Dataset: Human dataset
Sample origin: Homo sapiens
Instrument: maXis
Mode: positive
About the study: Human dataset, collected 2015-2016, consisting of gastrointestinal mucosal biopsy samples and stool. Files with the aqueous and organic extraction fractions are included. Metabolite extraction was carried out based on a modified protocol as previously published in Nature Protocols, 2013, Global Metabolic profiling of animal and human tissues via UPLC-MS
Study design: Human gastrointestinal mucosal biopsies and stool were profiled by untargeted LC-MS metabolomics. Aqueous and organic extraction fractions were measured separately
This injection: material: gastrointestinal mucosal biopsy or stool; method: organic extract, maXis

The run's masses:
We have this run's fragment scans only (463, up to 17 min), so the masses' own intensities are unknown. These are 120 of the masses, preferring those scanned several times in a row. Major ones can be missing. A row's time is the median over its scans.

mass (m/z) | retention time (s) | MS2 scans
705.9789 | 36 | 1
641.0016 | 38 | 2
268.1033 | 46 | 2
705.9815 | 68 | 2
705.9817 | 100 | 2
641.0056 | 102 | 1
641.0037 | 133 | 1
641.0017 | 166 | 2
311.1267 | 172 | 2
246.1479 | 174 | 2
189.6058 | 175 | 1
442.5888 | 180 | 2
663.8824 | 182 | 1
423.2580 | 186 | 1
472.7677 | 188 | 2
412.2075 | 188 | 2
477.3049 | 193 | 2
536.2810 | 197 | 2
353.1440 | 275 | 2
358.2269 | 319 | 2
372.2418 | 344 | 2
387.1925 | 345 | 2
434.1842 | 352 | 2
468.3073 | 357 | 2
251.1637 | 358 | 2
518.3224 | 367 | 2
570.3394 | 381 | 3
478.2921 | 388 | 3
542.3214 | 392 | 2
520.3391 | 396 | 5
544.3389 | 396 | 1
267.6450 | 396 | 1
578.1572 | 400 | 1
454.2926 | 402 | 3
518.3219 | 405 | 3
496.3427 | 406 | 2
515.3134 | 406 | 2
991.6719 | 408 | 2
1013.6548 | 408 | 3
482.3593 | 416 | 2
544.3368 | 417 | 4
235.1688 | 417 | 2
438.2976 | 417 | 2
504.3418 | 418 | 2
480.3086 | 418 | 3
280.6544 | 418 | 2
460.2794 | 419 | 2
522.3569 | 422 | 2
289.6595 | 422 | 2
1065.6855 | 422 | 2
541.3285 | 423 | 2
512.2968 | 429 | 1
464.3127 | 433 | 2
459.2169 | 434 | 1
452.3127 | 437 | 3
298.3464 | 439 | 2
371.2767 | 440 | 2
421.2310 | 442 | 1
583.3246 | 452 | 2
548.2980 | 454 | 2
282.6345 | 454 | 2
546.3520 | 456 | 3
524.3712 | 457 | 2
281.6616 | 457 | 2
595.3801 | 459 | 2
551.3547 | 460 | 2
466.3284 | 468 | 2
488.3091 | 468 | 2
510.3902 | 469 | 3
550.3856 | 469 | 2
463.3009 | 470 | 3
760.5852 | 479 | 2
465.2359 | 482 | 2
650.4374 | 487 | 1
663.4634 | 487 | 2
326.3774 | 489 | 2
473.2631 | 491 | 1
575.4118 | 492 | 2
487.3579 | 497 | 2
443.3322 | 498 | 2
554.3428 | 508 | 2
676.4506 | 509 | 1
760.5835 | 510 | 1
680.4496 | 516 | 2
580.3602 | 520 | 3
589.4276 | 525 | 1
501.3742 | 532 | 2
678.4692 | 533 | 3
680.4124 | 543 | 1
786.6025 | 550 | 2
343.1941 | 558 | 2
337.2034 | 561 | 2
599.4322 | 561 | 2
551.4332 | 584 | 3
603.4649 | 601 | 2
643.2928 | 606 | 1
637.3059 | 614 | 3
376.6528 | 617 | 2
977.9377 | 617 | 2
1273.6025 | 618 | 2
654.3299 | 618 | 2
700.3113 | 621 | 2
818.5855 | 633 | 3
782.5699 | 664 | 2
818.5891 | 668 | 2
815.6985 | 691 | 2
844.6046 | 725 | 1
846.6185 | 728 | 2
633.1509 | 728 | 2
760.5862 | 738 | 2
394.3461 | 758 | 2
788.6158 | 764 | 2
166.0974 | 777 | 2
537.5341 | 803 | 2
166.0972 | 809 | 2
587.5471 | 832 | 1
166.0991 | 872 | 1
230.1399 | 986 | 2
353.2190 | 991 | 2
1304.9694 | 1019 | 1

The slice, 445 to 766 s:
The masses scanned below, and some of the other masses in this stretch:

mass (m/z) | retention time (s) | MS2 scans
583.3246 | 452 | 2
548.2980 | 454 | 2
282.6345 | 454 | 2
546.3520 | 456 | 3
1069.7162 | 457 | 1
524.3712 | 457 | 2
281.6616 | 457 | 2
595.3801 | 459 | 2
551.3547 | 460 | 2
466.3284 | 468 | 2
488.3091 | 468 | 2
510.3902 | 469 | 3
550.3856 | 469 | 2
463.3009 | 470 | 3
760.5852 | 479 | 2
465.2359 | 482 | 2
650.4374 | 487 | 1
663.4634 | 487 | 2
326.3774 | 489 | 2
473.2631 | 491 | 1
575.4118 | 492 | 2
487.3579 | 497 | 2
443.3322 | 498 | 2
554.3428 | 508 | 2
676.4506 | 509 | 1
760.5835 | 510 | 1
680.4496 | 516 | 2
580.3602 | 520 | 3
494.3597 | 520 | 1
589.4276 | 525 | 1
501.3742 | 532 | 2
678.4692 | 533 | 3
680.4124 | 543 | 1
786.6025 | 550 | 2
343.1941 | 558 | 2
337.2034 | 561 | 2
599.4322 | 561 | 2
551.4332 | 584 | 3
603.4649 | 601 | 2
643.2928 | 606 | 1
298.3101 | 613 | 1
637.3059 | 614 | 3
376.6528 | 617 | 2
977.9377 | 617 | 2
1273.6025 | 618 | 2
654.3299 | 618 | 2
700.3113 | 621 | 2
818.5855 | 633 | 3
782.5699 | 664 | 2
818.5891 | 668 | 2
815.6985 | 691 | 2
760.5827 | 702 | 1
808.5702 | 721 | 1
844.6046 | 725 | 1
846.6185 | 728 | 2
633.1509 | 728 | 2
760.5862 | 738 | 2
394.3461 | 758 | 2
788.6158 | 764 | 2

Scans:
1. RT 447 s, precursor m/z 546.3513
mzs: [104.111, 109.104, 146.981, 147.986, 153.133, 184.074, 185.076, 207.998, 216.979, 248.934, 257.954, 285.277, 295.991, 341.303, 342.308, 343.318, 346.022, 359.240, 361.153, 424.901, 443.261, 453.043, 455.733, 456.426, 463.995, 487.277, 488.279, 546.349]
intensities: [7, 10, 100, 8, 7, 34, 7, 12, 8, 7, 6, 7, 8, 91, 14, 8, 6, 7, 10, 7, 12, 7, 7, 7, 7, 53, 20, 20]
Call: Losses from the precursor: C3H9N to 487.277. Assigned ions: 487.277 C23H45NaO7P+, 343.318 C21H43O3+, 341.303 C21H41O3+, 285.277 C18H37O2+, 146.981 C2H5NaO4P+. Probably LPC 18:0, C26H54NO7P, as [M+Na]+.

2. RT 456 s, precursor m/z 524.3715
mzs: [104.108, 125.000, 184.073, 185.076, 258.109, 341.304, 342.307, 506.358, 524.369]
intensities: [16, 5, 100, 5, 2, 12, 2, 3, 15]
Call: Appears at about the same time as scan 1, and together they fit one molecule, C26H54NO7P, as [M+Na]+ there and [M+H]+ here. Fragments are those of a lysophosphatidylcholine. Mass fits LPC 18:0, C26H54NO7P, as [M+H]+.

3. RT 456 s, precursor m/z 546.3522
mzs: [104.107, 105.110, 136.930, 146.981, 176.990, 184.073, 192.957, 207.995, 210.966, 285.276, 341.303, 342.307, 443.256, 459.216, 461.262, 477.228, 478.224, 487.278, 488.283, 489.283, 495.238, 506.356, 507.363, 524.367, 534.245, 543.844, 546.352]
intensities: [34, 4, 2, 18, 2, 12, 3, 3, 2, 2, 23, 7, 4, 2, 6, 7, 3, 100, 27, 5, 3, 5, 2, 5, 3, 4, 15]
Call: The precursor loses C3H9N (trimethylamine) to 487.278. Marker ions: 104.107 choline. C26H54NO7P, [M+Na]+: LPC 18:0 or an isomer (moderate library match). Class: lysophosphatidylcholine.

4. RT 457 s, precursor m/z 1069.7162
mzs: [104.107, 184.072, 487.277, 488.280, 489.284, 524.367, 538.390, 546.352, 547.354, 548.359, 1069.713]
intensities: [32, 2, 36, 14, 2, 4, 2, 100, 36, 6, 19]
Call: Comes out with scan 1, and the two masses fit one molecule, C26H54NO7P, as [M+Na]+ there and [2M+Na]+ here. The ion is then C52H108N2NaO14P2+.

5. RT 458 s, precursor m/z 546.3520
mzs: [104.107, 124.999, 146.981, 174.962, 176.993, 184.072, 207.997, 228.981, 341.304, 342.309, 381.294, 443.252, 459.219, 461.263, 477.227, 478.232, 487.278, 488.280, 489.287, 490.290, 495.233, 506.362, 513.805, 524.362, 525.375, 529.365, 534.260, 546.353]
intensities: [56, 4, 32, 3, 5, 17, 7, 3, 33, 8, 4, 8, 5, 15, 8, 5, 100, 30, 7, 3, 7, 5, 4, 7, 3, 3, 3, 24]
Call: Level 3: C26H54NO7P | [M+Na]+ | LPC 18:0 or isomer. (lysophosphatidylcholine)

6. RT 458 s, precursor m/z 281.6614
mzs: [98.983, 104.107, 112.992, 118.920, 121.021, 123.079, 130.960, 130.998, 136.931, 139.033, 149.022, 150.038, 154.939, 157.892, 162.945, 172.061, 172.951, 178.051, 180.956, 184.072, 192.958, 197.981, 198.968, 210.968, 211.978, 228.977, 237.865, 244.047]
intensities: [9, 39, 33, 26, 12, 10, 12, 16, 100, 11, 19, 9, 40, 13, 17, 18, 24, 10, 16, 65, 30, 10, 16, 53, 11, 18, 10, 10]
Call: Likely inorganic or metal-containing ion.

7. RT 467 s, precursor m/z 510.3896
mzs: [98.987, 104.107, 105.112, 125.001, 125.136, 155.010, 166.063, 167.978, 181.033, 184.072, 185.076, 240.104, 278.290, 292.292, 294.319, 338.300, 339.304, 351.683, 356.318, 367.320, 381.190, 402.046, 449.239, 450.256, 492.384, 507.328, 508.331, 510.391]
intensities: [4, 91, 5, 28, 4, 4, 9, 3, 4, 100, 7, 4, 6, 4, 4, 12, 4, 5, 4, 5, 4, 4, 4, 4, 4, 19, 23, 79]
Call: A weak lead: LPC O-18:0, C26H56NO6P, [M+H]+.

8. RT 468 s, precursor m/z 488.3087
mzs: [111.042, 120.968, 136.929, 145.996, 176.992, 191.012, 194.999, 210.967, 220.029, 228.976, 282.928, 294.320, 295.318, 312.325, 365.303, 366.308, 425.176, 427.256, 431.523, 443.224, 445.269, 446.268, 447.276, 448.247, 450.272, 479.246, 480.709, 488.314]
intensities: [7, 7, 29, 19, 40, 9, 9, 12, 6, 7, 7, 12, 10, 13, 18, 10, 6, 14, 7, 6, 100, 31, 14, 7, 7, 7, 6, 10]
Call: Probably LPE O-18:1, C23H48NO6P, as [M+Na]+.

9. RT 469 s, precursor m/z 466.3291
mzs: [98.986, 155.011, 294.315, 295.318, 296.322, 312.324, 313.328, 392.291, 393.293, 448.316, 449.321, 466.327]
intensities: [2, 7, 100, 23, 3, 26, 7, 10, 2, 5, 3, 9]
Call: Appears at about the same time as scan 8, and together they fit one molecule, C23H48NO6P, as [M+Na]+ there and [M+H]+ here. So this ion is probably C23H49NO6P+.
Structure candidates for C23H48NO6P [M+H]+, most likely first:
- CCCCCCCCC=CCCCCCCCCNCCOP(=O)(O)OCC(O)CO (in silico), p=0.09
- other, p=0.91

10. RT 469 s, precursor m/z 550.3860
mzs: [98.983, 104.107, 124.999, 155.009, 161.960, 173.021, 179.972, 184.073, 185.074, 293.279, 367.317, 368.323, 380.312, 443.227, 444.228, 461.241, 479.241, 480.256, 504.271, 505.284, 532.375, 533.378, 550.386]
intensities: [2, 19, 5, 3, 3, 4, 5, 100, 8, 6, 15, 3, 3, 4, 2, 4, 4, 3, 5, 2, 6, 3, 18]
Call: Lipid: LPC 20:1 (C28H56NO7P, [M+H]+).

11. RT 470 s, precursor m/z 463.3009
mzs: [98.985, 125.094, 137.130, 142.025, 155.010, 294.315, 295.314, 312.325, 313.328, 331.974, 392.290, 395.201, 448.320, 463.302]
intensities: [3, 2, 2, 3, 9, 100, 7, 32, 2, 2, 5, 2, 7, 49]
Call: Tentative formulas, best first: C22H43N2O8+, score 0.11.

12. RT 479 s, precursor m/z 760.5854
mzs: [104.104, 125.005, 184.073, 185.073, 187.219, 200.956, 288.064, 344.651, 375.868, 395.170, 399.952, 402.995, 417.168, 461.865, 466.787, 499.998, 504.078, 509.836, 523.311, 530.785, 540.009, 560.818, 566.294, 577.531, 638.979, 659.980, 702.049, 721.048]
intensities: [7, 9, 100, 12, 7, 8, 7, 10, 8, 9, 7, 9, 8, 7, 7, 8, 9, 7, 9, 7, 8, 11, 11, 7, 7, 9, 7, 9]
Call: PC 34:1, C42H82NO8P, [M+H]+; phosphatidylcholine by its class-specific fragments.

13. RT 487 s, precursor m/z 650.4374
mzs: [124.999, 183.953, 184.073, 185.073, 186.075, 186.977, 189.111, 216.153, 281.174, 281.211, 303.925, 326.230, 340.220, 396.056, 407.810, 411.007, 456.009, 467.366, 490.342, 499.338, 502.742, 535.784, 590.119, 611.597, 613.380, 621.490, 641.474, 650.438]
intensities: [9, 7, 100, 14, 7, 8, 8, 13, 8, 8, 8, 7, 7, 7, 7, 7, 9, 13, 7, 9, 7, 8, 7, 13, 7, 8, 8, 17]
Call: Probably PC 25:1;O, C33H64NO9P, as [M+H]+.

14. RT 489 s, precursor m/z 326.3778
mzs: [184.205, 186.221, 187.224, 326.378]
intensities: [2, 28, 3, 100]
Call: [M]+ of C22H48N: Didecyl-dimethylammonium, CCCCCCCCCC[N+](C)(C)CCCCCCCCCC, or an isomer much like it. Class: Organonitrogen compounds.
Structure candidates for C22H48N [M]+, most likely first:
- Didecyl-dimethylammonium, CCCCCCCCCC[N+](C)(C)CCCCCCCCCC, p=0.48
- other, p=0.52

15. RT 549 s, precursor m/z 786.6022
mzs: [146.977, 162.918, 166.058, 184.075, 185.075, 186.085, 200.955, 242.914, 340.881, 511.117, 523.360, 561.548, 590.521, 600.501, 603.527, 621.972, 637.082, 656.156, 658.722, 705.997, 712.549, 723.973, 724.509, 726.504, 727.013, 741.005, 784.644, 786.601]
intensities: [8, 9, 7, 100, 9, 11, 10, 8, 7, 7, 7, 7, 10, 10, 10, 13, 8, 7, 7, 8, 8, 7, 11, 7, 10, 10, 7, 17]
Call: Tentative composition C44H85NO8P+. Class: Glycerophospholipids.

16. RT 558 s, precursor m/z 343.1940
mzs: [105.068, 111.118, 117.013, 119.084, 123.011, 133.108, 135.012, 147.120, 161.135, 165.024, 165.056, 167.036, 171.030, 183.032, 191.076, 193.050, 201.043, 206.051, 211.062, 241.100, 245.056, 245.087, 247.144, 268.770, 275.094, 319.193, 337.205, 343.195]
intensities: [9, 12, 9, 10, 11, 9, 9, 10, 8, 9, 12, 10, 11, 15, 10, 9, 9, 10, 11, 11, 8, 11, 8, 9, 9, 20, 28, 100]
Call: Low-mass fragments fit 111.118 C8H15+.

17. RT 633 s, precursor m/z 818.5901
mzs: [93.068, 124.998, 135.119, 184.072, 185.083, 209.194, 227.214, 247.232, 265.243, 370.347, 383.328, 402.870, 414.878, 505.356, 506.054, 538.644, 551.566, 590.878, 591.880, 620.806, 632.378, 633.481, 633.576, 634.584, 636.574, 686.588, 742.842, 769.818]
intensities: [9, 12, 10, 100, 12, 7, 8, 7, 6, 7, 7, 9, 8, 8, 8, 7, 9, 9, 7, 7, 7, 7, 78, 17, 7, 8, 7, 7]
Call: Fragment formulas: 636.574 C43H74NO2+, 634.584 C37H81NO4P+, 633.481 C35H70O7P+, 383.328 C27H43O+, 370.347 C26H44N+. [M+H]+ of PS 38:1, C44H84NO10P (rule-based lipid annotation).

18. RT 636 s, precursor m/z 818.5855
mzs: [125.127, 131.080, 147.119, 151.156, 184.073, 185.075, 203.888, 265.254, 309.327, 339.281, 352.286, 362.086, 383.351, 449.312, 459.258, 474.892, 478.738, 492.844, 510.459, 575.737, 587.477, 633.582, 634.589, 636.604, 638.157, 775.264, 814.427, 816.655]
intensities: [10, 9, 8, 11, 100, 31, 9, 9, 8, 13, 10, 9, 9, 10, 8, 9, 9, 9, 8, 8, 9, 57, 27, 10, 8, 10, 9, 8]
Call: Assigned product ions: 634.589 C37H81NO4P+, 633.582 C41H77O4+. Fragments are those of a phosphatidylserine. Mass fits PS 38:1, C44H84NO10P, as [M+H]+.

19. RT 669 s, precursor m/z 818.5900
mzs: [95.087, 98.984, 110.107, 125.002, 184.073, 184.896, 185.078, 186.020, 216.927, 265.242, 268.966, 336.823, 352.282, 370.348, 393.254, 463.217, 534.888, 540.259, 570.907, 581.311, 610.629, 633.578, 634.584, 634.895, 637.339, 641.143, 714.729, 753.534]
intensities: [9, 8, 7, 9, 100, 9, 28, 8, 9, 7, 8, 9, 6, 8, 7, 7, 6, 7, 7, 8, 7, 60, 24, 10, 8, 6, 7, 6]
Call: Fragments are those of a phosphatidylserine. Mass fits PS 38:1, C44H84NO10P, as [M+H]+.

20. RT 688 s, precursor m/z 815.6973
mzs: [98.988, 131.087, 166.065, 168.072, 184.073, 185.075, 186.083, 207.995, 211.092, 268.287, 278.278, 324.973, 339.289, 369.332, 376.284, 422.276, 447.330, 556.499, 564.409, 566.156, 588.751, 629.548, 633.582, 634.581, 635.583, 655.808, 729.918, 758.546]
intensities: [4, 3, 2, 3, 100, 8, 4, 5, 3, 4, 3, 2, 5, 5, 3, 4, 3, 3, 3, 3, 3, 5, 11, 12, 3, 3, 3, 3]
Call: Level 3: SM 42:1;O2 | C47H95N2O6P | [M+H]+. Only the total of carbons and double bonds is known.

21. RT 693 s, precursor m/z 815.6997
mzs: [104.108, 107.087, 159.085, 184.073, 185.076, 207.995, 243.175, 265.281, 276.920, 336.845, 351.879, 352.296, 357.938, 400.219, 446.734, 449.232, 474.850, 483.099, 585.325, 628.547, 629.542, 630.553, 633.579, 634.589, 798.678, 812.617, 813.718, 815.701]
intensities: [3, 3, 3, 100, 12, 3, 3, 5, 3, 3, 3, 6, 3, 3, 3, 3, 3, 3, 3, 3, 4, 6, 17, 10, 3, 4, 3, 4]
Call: sphingomyelin; SM 42:1;O2; C47H95N2O6P; [M+H]+.

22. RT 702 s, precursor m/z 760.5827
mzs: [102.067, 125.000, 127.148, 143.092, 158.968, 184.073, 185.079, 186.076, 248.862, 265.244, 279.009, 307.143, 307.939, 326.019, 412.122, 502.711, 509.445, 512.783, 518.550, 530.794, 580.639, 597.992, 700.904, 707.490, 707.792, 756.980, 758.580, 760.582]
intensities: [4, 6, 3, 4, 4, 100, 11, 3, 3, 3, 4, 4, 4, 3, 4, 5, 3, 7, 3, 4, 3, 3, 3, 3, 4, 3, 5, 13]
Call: [M+H]+ of PC 34:1, C42H82NO8P (rule-based lipid annotation).

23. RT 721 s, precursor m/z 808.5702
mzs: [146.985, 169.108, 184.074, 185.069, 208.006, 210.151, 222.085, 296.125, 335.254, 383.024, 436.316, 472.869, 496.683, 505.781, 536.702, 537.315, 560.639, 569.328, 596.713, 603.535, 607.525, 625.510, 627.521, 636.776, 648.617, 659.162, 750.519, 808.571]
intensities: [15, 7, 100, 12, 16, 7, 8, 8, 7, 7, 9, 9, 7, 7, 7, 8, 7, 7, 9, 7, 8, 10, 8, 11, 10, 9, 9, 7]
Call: Tentative composition C42H83NO11P+.
Structure candidates, most likely first:
- CCCCCCCCCCCCCCCC(=O)OCC(COP(=O)([O-])OCC[N+](C)(C)C)OC(=O)CCCCCCCC1OOC(CCCCCCCC)O1 as [M+H]+, p=0.40
- CCCCCCCCCCCCCCCC(=O)OCC(COP(=O)(O)OCC[N+](C)(C)C)OC(=O)CCCCCCCC1OOOC1CCCCCCCC as [M]+, p=0.03
- other, p=0.57

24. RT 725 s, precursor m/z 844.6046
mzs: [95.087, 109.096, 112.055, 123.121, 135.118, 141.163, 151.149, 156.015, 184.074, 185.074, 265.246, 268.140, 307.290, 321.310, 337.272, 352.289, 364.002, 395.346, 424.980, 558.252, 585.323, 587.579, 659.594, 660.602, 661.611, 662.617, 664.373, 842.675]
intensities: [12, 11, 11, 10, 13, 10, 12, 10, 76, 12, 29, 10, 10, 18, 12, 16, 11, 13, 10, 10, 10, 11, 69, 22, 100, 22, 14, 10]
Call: Fragment formulas: 661.611 C43H81O4+, 660.602 C39H83NO4P+, 659.594 C43H79O4+. Ion C46H87NO10P+, likely [M+H]+ of C46H86NO10P; structure open. Class: Glycerophospholipids.

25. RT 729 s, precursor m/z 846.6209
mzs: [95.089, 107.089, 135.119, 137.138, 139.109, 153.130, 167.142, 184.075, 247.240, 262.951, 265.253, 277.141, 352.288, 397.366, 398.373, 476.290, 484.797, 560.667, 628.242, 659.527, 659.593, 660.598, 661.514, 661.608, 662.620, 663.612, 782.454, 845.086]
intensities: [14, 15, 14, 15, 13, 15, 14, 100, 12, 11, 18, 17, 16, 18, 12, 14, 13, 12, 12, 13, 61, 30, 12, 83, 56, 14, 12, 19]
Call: phosphatidylserine; PS 40:1; C46H88NO10P; [M+H]+.

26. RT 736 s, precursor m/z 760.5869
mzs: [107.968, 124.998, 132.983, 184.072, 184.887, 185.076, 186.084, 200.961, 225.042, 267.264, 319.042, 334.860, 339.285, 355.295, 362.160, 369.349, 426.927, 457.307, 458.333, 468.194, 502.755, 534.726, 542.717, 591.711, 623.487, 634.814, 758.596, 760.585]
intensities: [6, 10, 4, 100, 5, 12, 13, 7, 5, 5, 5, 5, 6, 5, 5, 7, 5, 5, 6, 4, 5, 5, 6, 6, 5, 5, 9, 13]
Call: phosphatidylcholine; PC 34:1; C42H82NO8P; [M+H]+.

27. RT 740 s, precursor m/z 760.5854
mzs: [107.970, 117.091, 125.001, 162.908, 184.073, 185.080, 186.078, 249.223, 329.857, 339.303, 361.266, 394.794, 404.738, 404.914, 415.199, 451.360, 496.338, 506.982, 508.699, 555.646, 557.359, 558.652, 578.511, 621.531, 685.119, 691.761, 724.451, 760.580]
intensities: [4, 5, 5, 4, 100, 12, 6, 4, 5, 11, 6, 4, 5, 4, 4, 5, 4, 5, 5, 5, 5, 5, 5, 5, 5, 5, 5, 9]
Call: PC 34:1, C42H82NO8P, [M+H]+; phosphatidylcholine by its class-specific fragments. Only the total of carbons and double bonds is known.

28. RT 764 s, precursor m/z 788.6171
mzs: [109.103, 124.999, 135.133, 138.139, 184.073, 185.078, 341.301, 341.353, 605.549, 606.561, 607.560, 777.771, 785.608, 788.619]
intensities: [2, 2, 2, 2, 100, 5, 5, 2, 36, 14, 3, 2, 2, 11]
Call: Fragment formulas: 605.549 C39H73O4+, 341.301 C21H41O3+. [M+H]+ of PC 36:1, C44H86NO8P (rule-based lipid annotation). Sum composition; the individual chains are not resolved.

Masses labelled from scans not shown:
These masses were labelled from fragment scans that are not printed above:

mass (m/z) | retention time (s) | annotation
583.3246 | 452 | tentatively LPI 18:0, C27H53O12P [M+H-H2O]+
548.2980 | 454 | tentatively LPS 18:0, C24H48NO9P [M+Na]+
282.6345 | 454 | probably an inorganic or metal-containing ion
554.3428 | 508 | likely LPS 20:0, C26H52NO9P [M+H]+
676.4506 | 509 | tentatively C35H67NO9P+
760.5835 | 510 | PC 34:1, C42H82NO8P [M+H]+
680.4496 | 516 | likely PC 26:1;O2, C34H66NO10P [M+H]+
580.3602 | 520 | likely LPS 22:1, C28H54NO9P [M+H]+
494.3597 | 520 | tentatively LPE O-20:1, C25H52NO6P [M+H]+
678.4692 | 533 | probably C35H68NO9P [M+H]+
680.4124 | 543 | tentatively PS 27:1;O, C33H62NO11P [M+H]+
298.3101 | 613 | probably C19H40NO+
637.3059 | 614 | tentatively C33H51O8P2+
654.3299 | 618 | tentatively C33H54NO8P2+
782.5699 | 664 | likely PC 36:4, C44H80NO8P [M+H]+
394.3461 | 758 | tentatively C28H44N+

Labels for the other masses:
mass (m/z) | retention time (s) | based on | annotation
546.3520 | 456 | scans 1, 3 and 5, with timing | probably [M+Na]+ of the molecule that gives 524.3712 (LPC 18:0)
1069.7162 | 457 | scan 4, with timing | probably [2M+Na]+ of the molecule that gives 524.3712 (LPC 18:0)
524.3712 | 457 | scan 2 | LPC 18:0, C26H54NO7P [M+H]+
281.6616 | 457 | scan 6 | probably an inorganic or metal-containing ion
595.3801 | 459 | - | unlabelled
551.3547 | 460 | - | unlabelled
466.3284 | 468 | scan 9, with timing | probably [M+H]+ of the molecule that gives 488.3091 (likely LPE O-18:1)
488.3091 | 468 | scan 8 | likely LPE O-18:1, C23H48NO6P [M+Na]+
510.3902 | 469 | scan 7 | tentatively LPC O-18:0, C26H56NO6P [M+H]+
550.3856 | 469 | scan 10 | LPC 20:1, C28H56NO7P [M+H]+
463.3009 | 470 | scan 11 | unlabelled
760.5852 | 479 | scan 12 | PC 34:1, C42H82NO8P [M+H]+
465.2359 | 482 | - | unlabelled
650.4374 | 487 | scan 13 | likely PC 25:1;O, C33H64NO9P [M+H]+
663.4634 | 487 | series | likely a PEG-type polymer or detergent, one of a series 44.026 Da apart in neutral mass
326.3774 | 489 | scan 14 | Didecyl-dimethylammonium or an isomer, C22H48N [M]+, usually a lab contaminant
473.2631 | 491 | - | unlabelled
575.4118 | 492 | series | likely a PEG-type polymer or detergent, one of a series 44.026 Da apart in neutral mass
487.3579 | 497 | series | likely a PEG-type polymer or detergent, one of a series 44.026 Da apart in neutral mass
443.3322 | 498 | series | likely a PEG-type polymer or detergent, one of a series 44.026 Da apart in neutral mass
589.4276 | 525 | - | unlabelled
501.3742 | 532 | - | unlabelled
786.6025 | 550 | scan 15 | tentatively C44H85NO8P+
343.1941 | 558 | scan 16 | unlabelled
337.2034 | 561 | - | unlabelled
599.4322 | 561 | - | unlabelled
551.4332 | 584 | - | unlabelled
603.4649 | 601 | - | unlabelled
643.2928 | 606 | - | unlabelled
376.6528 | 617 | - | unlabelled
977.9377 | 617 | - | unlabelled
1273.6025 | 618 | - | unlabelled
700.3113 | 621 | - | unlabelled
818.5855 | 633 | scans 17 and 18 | PS 38:1, C44H84NO10P [M+H]+
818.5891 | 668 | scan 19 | PS 38:1, C44H84NO10P [M+H]+
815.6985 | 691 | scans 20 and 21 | SM 42:1;O2, C47H95N2O6P [M+H]+
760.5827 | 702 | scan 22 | PC 34:1, C42H82NO8P [M+H]+
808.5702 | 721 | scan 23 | tentatively C42H83NO11P+
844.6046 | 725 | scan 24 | probably C46H86NO10P [M+H]+
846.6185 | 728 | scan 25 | PS 40:1, C46H88NO10P [M+H]+
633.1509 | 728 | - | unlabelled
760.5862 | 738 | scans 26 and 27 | PC 34:1, C42H82NO8P [M+H]+
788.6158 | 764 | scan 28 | PC 36:1, C44H86NO8P [M+H]+

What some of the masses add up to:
- At 457 s, 3 masses probably come from one molecule, LPC 18:0 (C26H54NO7P): 524.3712 [M+H]+, 546.3520 [M+Na]+ and 1069.7162 [2M+Na]+.
- At 468 s, 2 masses probably come from one molecule, likely LPE O-18:1 (C23H48NO6P): 488.3091 [M+Na]+ and 466.3284 [M+H]+.